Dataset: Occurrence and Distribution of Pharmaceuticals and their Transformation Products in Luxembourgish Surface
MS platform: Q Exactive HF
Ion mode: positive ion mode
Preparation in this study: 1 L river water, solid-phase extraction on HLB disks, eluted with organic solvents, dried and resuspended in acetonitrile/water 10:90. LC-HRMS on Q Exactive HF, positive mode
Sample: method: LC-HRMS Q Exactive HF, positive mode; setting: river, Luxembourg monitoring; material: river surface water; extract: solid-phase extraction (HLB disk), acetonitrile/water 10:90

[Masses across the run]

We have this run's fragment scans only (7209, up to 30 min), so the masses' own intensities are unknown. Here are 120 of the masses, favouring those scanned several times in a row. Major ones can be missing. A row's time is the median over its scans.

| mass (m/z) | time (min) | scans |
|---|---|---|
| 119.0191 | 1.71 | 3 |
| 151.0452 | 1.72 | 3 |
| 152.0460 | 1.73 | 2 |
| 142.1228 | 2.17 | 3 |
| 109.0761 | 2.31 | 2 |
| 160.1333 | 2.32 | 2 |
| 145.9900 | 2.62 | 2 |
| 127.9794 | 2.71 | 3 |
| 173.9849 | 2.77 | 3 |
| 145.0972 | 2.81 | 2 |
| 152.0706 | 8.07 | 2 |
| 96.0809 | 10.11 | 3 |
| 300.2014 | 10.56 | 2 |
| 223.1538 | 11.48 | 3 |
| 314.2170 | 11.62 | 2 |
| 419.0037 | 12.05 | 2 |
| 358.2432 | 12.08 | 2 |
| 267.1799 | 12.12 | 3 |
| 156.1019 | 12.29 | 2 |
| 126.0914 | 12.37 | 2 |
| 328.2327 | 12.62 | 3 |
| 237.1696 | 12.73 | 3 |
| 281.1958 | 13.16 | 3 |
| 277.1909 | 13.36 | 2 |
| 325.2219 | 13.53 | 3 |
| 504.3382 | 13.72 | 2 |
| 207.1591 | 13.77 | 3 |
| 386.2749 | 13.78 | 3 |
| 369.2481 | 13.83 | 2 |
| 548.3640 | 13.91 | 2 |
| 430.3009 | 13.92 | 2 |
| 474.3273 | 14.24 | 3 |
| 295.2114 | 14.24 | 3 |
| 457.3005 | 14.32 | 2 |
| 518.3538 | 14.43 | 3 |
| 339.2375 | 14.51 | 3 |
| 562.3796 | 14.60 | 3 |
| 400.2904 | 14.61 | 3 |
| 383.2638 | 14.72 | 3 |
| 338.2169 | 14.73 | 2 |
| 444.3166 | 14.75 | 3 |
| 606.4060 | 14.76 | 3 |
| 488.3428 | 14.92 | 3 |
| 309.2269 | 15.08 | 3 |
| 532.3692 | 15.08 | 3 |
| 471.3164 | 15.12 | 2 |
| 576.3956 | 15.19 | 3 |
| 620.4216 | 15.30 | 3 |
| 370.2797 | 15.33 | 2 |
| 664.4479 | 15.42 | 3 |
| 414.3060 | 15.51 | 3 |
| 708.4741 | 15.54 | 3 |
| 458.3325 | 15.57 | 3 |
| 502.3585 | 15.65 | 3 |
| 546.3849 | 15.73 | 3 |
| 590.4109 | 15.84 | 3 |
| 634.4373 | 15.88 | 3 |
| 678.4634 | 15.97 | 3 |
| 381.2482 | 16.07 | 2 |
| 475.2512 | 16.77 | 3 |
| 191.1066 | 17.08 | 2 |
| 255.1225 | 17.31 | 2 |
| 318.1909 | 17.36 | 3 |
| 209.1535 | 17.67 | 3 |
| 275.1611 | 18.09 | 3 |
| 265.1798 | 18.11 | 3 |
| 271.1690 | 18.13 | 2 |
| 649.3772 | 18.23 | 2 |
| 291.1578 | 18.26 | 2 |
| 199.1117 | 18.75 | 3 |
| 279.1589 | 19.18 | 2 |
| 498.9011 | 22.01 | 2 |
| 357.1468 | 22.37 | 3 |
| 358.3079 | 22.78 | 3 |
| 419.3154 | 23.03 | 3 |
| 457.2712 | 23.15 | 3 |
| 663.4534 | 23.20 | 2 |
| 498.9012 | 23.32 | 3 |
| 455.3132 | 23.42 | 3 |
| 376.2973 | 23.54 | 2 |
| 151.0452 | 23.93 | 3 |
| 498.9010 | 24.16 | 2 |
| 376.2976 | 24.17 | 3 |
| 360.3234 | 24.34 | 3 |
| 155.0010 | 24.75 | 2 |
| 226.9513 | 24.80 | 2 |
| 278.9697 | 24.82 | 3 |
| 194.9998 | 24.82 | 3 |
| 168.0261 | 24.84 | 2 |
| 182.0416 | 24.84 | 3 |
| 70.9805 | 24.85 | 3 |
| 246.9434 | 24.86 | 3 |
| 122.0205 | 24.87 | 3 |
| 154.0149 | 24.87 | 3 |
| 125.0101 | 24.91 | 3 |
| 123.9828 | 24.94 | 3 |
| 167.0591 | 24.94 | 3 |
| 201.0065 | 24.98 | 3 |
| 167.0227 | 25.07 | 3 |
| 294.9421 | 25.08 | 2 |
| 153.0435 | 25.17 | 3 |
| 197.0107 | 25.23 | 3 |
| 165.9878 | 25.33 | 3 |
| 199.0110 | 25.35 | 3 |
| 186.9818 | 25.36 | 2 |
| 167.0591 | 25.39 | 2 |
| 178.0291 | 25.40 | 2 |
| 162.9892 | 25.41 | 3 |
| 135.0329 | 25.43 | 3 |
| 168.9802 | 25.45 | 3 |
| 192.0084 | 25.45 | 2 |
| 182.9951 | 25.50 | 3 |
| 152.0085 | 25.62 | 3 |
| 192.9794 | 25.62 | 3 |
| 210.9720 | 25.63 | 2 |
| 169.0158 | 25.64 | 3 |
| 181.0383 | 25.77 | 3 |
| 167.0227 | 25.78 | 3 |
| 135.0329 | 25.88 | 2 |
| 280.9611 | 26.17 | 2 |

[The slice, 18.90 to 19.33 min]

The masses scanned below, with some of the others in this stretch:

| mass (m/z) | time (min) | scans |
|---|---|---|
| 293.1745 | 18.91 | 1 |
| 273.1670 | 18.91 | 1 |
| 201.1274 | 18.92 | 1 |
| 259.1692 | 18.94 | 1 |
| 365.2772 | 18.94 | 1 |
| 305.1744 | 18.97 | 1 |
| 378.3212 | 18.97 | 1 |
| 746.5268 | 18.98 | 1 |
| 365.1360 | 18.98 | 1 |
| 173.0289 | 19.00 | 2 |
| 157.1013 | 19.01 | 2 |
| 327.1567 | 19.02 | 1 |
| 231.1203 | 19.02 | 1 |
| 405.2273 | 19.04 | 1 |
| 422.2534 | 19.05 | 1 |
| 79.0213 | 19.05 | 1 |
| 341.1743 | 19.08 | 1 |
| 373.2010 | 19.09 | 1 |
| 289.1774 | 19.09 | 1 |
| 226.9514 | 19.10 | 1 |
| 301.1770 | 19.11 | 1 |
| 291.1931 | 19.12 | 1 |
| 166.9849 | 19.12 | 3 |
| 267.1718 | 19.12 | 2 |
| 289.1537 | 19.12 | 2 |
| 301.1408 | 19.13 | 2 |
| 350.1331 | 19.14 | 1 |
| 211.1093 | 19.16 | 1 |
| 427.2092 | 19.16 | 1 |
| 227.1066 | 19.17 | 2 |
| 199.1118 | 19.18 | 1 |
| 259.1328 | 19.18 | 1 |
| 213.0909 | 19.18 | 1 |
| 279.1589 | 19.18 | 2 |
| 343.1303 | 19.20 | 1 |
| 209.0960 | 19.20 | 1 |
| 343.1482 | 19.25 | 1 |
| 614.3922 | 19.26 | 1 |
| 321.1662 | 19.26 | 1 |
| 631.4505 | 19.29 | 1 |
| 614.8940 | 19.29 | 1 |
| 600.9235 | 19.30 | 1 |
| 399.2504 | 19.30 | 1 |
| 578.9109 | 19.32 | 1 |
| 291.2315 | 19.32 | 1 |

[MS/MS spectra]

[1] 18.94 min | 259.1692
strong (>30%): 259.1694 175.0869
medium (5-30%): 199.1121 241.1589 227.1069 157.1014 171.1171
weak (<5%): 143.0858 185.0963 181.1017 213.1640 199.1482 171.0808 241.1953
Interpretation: Ion formula C17H23O2+; adduct and structure open. Estimated probability 0.98.
Peaks:
  143.0858 = C11H11+
  157.1014 = C12H13+
  171.0808 = C12H11O+ (C5H12O lost)
  171.1171 = C13H15+ (C4H8O2 lost)
  181.1017 = C14H13+
  185.0963 = C13H13O+ (C4H10O lost)
  199.1121 = C14H15O+ (C3H8O lost)
  199.1482 = C15H19+ (C2H4O2 lost)
  213.1640 = C16H21+ (CH2O2 lost)
  241.1589 = C17H21O+ (H2O lost)
  259.1694 = precursor

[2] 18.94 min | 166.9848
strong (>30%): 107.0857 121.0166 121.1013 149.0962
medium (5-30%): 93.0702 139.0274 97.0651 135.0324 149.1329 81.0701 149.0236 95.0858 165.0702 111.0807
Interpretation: Reads as inorganic or metal-containing ion. A better scan would help confirm this. Estimated probability 0.78.

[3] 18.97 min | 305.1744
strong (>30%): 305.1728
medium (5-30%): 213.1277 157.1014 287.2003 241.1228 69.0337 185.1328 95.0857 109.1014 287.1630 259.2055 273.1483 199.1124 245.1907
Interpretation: Mass differences fit CH4O to 273.1483. Low-mass fragments fit 157.1014 C12H13+, 109.1014 C8H13+, 95.0857 C7H11+, 69.0337 C4H5O+.

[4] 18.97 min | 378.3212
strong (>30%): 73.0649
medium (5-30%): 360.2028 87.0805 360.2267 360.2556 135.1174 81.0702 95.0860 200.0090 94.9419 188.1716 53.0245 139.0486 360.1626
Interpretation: Ion formula C20H44NO5+; adduct and structure open. A better scan would help confirm this. Estimated probability 0.96.
Peaks:
  73.0649 = C4H9O+
  81.0702 = C6H9+
  87.0805 = C5H11O+
  95.0860 = C7H11+
  135.1174 = C10H15+
Ranked candidates:
  44% 1,6,11,16,21-pentaoxacyclopentacosane, C1CCOCCCCOCCCCOCCCCOCCCCOC1 as [M+NH4]+
  5% 4-[4-[4-[4-(4-aminobutoxy)butoxy]butoxy]butoxy]butan-1-ol, NCCCCOCCCCOCCCCOCCCCOCCCCO as [M+H]+
  51% something else

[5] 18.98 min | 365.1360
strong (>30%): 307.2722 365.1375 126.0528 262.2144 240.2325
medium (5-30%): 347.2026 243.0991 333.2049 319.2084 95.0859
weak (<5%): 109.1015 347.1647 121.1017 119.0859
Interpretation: Best ion formula, uncertain: C20H22NaO5+. Another ion of the same compound would help confirm this.

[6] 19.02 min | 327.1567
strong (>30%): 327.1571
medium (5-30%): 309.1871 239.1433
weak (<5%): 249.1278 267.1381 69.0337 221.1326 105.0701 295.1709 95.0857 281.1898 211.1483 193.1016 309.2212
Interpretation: Likely formula C18H24O4 ([M+Na]+, ion C18H24NaO4+). Estimated probability 0.91.
Peaks:
  69.0337 = C4H5O+
  95.0857 = C7H11+
  105.0701 = C8H9+
  193.1016 = C15H13+
  211.1483 = C16H19+
  221.1326 = C17H17+
  239.1433 = C17H19O+
  249.1278 = C18H17O+
  267.1381 = C18H19O2+
  327.1571 = precursor
Ranked candidates for C18H24O4 [M+Na]+:
  15% Estetrol, CC12CCC3c4ccc(O)cc4CCC3C1C(O)C(O)C2O
  5% CC12CCC3c4ccc(O)cc4CC(O)C3C1CC(O)C2O
  3% CC(C)C12OC1C=C1C3(C)CCC(O)CC3CC3OC13C2=O
  77% something else

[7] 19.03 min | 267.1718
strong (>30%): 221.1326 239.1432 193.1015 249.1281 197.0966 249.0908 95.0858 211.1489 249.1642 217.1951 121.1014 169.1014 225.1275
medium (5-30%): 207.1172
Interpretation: Low-mass fragments fit 121.1014 C9H13+, 95.0858 C7H11+.

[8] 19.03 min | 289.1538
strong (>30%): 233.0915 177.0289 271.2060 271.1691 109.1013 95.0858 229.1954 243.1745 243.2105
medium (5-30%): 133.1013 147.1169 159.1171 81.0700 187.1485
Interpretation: Mass differences fit C4H8 to 233.0915. Low-mass fragments fit 159.1171 C12H15+, 147.1169 C11H15+, 133.1013 C10H13+, 109.1013 C8H13+, 95.0858 C7H11+, 81.0700 C6H9+.

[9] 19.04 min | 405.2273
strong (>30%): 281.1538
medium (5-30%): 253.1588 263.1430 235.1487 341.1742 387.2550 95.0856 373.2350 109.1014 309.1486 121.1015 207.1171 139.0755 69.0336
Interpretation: Likely formula C23H32O6 ([M+H]+, ion C23H33O6+).

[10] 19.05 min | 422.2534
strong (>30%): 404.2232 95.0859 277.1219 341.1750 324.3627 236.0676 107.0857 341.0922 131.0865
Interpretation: Best ion formula, uncertain: C23H36NO6+. Another ion of the same compound would help confirm this. Estimated probability 0.78.
Peaks:
  95.0859 = C7H11+
  107.0857 = C8H11+
  131.0865 = C10H11+
  236.0676 = C12H12O5+•
  341.1750 = C21H25O4+

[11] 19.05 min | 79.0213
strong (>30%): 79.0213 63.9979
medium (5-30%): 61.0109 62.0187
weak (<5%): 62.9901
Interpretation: Best structure, with high confidence: Dimethyl sulfoxide, C[S+](C)[O-] (C2H6OS, [M+H]+). Estimated probability 0.90.
Peaks:
  61.0109 = C2H5S+ (H2O lost)
  79.0213 = precursor
Ranked candidates for C2H6OS [M+H]+:
  90% Dimethyl sulfoxide, C[S+](C)[O-]
  10% something else

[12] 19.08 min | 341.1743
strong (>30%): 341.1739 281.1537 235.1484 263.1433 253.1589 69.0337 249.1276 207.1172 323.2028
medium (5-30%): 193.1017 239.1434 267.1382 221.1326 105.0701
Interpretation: Precursor ion composition C21H25O4+; no structure assigned.
Peaks:
  69.0337 = C4H5O+
  105.0701 = C8H9+
  193.1017 = C15H13+
  207.1172 = C16H15+
  221.1326 = C17H17+
  235.1484 = C18H19+
  239.1434 = C17H19O+
  249.1276 = C18H17O+ (C3H8O3 lost)
  253.1589 = C18H21O+ (C3H4O3 lost)
  263.1433 = C19H19O+ (C2H6O3 lost)
  267.1382 = C18H19O2+ (C3H6O2 lost)
  281.1537 = C19H21O2+ (C2H4O2 lost)
  341.1739 = precursor

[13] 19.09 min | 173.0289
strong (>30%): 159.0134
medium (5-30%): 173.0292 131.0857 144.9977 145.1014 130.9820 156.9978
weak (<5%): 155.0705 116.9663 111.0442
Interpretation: Mass differences fit C2H4 to 144.9977.

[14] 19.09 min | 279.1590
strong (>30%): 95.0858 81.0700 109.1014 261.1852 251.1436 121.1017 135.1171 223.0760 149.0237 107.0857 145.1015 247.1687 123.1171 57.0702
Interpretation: Likely formula C16H22O4 ([M+H]+, ion C16H23O4+). Estimated probability 0.85.
Peaks:
  57.0702 = C4H9+
  81.0700 = C6H9+
  95.0858 = C7H11+
  107.0857 = C8H11+
  109.1014 = C8H13+
  121.1017 = C9H13+
  123.1171 = C9H15+
  135.1171 = C10H15+
  145.1015 = C11H13+
  149.0237 = C8H5O3+
Ranked candidates for C16H22O4 [M+H]+:
  16% Dibutyl phthalate, CCCCOC(=O)c1ccccc1C(=O)OCCCC
  4% Diisobutyl phthalate, CC(C)COC(=O)c1ccccc1C(=O)OCC(C)C
  3% MEHP, CCCCC(CC)COC(=O)c1ccccc1C(=O)O
  77% something else

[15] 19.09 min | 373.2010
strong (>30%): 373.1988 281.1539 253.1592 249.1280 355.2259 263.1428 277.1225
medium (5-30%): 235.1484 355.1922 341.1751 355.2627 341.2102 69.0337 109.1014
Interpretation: Best ion formula, uncertain: C22H29O5+. Estimated probability 0.79.
Peaks:
  69.0337 = C4H5O+
  109.1014 = C8H13+
  235.1484 = C18H19+
  253.1592 = C18H21O+
  263.1428 = C19H19O+
  277.1225 = C19H17O2+
  281.1539 = C19H21O2+ (C3H8O3 lost)
  341.1751 = C21H25O4+ (CH4O lost)
  355.1922 = C22H27O4+ (H2O lost)
  373.1988 = precursor

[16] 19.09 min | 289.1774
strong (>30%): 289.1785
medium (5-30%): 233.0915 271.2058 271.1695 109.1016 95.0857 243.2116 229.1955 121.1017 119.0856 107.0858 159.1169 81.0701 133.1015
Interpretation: Low-mass fragments fit 133.1015 C10H13+, 121.1017 C9H13+, 119.0856 C9H11+, 109.1016 C8H13+, 107.0858 C8H11+, 95.0857 C7H11+, 81.0701 C6H9+.

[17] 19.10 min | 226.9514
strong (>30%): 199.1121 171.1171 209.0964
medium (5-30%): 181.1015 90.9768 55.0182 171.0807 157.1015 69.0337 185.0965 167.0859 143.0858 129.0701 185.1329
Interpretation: Reads as salt cluster ion. A better scan would help confirm this. Estimated probability 0.95.

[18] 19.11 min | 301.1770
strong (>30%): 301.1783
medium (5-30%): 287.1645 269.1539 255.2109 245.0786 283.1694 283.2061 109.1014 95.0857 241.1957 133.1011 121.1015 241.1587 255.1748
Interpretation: Best ion formula, uncertain: C17H26NaO3+. May be an in-source fragment. Estimated probability 0.86.
Peaks:
  95.0857 = C7H11+
  109.1014 = C8H13+
  121.1015 = C9H13+
  133.1011 = C10H13+
  241.1587 = C17H21O+
  301.1783 = precursor

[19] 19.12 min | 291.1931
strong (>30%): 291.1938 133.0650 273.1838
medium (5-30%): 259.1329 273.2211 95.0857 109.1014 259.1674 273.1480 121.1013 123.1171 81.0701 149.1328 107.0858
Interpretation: Best ion formula, uncertain: C16H28NaO3+. Estimated probability 0.77.
Peaks:
  81.0701 = C6H9+
  95.0857 = C7H11+
  107.0858 = C8H11+
  109.1014 = C8H13+
  121.1013 = C9H13+
  123.1171 = C9H15+
  133.0650 = C9H9O+
  149.1328 = C11H17+
  259.1674 = C15H24NaO2+ (CH4O lost)
  273.1838 = C16H26NaO2+ (H2O lost)
  291.1938 = precursor

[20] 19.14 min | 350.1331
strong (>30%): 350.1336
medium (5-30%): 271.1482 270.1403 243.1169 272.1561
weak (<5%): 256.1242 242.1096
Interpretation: Likely formula C17H20FN3O2S ([M+H]+, ion C17H21FN3O2S+). Estimated probability 0.74.
Peaks:
  243.1169 = C11H19N2O2S+
  256.1242 = C15H15FN3+ (C2H6O2S lost)
  270.1403 = C16H17FN3+ (CH4O2S lost)
  271.1482 = C16H18FN3+•
  272.1561 = C16H19FN3+ (CH2O2S lost)
  350.1336 = precursor
Ranked candidates for C17H20FN3O2S [M+H]+:
  27% C=Cc1c(-c2ccc(F)cc2)nc(N(C)S(C)(=O)=O)nc1C(C)C
  73% something else

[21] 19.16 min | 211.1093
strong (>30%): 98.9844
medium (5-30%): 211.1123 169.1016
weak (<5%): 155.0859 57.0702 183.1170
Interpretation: Tentatively Di-n-butyl phosphate, CCCCOP(=O)(O)OCCCC or a related isomer (C8H19O4P, [M+H]+). Estimated probability 0.60.
Peaks:
  98.9844 = H4O4P+
Ranked candidates for C8H19O4P [M+H]+:
  46% Di-n-butyl phosphate, CCCCOP(=O)(O)OCCCC
  9% bis(2-methylpropyl) hydrogen phosphate, CC(C)COP(=O)(O)OCC(C)C
  45% something else

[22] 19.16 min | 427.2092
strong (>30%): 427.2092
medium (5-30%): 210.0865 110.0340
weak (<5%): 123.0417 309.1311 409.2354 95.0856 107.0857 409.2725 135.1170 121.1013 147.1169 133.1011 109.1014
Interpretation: Likely formula C23H32O6 ([M+Na]+, ion C23H32NaO6+). Estimated probability 0.76.
Peaks:
  95.0856 = C7H11+
  107.0857 = C8H11+
  109.1014 = C8H13+
  121.1013 = C9H13+
  123.0417 = C5H8NaO2+
  133.1011 = C10H13+
  135.1170 = C10H15+
  147.1169 = C11H15+
  309.1311 = C14H22NaO6+
  427.2092 = precursor

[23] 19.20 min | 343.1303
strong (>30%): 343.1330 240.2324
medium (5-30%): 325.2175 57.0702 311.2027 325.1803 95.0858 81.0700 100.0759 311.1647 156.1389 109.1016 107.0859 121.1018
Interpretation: Low-mass fragments fit 121.1018 C9H13+, 109.1016 C8H13+, 107.0859 C8H11+, 100.0759 C5H10NO+, 95.0858 C7H11+, 81.0700 C6H9+, 57.0702 C4H9+.

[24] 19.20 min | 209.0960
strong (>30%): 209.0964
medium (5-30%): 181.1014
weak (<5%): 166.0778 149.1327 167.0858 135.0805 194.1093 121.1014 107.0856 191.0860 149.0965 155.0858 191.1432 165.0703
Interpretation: Ion formula C15H13O+; adduct and structure open. Estimated probability 1.00.
Peaks:
  155.0858 = C12H11+ (C3H2O lost)
  165.0703 = C13H9+ (C2H4O lost)
  166.0778 = C13H10+•
  167.0858 = C13H11+ (C2H2O lost)
  181.1014 = C14H13+ (CO lost)
  191.0860 = C15H11+ (H2O lost)
  209.0964 = precursor

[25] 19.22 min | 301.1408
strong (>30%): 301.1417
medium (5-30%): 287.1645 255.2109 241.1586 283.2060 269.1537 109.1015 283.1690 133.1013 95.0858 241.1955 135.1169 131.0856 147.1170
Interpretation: Elutes with scan 14, and the two masses fit one molecule, C16H22O4, as [M+H]+ there and [M+Na]+ here. That would make the ion C16H22NaO4+.
Peaks:
  95.0858 = C7H11+
  109.1015 = C8H13+
  131.0856 = C10H11+
  133.1013 = C10H13+
  135.1169 = C10H15+
  147.1170 = C11H15+
  301.1417 = precursor

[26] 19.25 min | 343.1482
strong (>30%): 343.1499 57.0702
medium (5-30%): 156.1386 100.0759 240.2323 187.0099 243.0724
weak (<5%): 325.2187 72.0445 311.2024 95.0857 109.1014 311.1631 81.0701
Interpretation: Likely formula C14H28N2O2S2 ([M+Na]+, ion C14H28N2NaO2S2+). Estimated probability 0.79.
Peaks:
  57.0702 = C4H9+
  72.0445 = C3H6NO+
  100.0759 = C5H10NO+
  156.1386 = C9H18NO+
  343.1499 = precursor
Ranked candidates for C14H28N2O2S2 [M+Na]+:
  20% CCCCN(CCCC)C(=O)SSC(=O)N(CC)CC (in silico)
  80% something else

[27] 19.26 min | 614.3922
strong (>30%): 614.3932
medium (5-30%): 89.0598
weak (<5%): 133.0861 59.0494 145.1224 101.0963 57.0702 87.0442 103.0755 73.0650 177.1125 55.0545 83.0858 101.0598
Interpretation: Low-mass fragments fit 145.1224 C8H17O2+, 133.0861 C6H13O3+, 103.0755 C5H11O2+, 101.0963 C6H13O+, 101.0598 C5H9O2+, 89.0598 C4H9O2+, 87.0442 C4H7O2+, 83.0858 C6H11+, 73.0650 C4H9O+, 59.0494 C3H7O+, 57.0702 C4H9+, 55.0545 C4H7+. Commonly read as 133.0861 (polyethylene glycol unit), 89.0598 (polyethylene glycol unit), though other structures fit. Ranked ion formulas (unconfirmed): C32H56NO10+ 0.19.

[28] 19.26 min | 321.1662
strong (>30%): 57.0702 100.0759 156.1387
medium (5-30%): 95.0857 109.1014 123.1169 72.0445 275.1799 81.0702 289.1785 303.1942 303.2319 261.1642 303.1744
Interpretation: Comes out with scan 26, and together they fit one molecule, C14H28N2O2S2, as [M+Na]+ there and [M+H]+ here. The ion is then C14H29N2O2S2+.
Peaks:
  57.0702 = C4H9+
  72.0445 = C3H6NO+
  81.0702 = C6H9+
  95.0857 = C7H11+
  100.0759 = C5H10NO+
  109.1014 = C8H13+
  123.1169 = C9H15+
  156.1387 = C9H18NO+
  261.1642 = C12H25N2O2S+ (C2H4S lost)
  275.1799 = C13H27N2O2S+ (CH2S lost)

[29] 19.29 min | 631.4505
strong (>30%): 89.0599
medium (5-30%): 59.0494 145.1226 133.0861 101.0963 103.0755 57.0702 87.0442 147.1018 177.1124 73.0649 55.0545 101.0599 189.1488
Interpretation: Low-mass fragments fit 147.1018 C7H15O3+, 145.1226 C8H17O2+, 133.0861 C6H13O3+, 103.0755 C5H11O2+, 101.0963 C6H13O+, 101.0599 C5H9O2+, 89.0599 C4H9O2+, 87.0442 C4H7O2+, 73.0649 C4H9O+, 59.0494 C3H7O+, 57.0702 C4H9+, 55.0545 C4H7+. Commonly read as 133.0861 (polyethylene glycol unit), 89.0599 (polyethylene glycol unit), though other structures fit.

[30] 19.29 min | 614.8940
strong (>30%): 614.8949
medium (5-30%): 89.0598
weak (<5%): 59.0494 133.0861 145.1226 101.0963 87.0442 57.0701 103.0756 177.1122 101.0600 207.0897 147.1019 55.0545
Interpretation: Low-mass fragments fit 147.1019 C7H15O3+, 145.1226 C8H17O2+, 133.0861 C6H13O3+, 103.0756 C5H11O2+, 101.0963 C6H13O+, 101.0600 C5H9O2+, 89.0598 C4H9O2+, 87.0442 C4H7O2+, 59.0494 C3H7O+, 57.0701 C4H9+, 55.0545 C4H7+. Commonly read as 133.0861 (polyethylene glycol unit), 89.0598 (polyethylene glycol unit), though other structures fit.

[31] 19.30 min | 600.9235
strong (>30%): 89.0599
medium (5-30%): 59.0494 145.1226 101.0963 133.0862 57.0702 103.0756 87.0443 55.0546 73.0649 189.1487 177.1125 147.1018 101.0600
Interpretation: Low-mass fragments fit 147.1018 C7H15O3+, 145.1226 C8H17O2+, 133.0862 C6H13O3+, 103.0756 C5H11O2+, 101.0963 C6H13O+, 101.0600 C5H9O2+, 89.0599 C4H9O2+, 87.0443 C4H7O2+, 73.0649 C4H9O+, 59.0494 C3H7O+, 57.0702 C4H9+, 55.0546 C4H7+. Commonly read as 133.0862 (polyethylene glycol unit), 89.0599 (polyethylene glycol unit), though other structures fit.

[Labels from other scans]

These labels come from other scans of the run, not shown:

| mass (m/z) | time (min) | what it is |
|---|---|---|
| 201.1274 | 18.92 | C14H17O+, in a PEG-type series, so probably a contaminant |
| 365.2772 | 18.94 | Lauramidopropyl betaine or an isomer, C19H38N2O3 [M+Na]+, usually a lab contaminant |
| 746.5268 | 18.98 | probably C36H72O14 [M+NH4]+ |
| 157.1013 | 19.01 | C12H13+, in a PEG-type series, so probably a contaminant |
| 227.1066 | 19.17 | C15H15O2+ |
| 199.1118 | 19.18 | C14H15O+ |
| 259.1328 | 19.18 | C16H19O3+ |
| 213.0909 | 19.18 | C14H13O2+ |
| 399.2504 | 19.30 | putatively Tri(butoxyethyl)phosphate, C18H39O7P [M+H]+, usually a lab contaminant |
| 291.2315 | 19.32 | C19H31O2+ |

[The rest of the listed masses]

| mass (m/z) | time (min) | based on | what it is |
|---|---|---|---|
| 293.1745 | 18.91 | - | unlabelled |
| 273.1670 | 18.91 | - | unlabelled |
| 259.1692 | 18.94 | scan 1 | C17H23O2+ |
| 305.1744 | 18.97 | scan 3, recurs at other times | unlabelled (perhaps background, or a peak's tail) |
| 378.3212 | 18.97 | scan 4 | probably C20H44NO5+ |
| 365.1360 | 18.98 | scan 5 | tentatively C20H22NaO5+ |
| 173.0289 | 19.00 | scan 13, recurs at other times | unlabelled (perhaps background, or a peak's tail) |
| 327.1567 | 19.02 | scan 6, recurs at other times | probably C18H24O4 [M+Na]+ (perhaps background, or a peak's tail) |
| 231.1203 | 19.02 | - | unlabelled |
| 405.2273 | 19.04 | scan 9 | probably C23H32O6 [M+H]+ |
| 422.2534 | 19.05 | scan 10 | tentatively C23H36NO6+ |
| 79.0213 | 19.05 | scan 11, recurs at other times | Dimethyl sulfoxide, C2H6OS [M+H]+, usually a lab contaminant (perhaps background, or a peak's tail) |
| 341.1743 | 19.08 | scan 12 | C21H25O4+ |
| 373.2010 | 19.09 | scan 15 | tentatively C22H29O5+ |
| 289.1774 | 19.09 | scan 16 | unlabelled |
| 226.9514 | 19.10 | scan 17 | probably a salt cluster ion |
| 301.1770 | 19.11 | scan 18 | tentatively C17H26NaO3+ |
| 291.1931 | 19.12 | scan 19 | tentatively C16H28NaO3+ |
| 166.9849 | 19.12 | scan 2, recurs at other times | probably an inorganic or metal-containing ion (perhaps background, or a peak's tail) |
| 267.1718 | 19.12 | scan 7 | unlabelled |
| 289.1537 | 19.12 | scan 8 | unlabelled |
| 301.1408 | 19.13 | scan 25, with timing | probably [M+Na]+ of the molecule that gives 279.1589 (C16H22O4) |
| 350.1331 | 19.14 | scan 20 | probably C17H20FN3O2S [M+H]+ |
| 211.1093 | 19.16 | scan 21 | tentatively Di-n-butyl phosphate or an isomer, C8H19O4P [M+H]+, usually a lab contaminant |
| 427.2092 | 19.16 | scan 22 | probably C23H32O6 [M+Na]+ |
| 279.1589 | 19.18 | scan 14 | probably C16H22O4 [M+H]+ |
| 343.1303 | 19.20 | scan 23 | unlabelled |
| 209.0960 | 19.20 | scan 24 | C15H13O+ |
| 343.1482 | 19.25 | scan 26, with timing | probably [M+Na]+ of the molecule that gives 321.1662 (C14H28N2O2S2) |
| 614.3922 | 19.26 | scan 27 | unlabelled |
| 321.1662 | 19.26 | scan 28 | probably C14H28N2O2S2 [M+H]+ |
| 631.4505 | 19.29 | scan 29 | unlabelled |
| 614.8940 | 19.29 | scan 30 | unlabelled |
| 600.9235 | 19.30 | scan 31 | unlabelled |
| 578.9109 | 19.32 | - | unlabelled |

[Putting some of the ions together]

- At 19.18 min, 2 masses probably come from one molecule, C16H22O4: 279.1589 [M+H]+ and 301.1408 [M+Na]+.
- At 19.26 min, 2 masses probably come from one molecule, C14H28N2O2S2: 321.1662 [M+H]+ and 343.1482 [M+Na]+.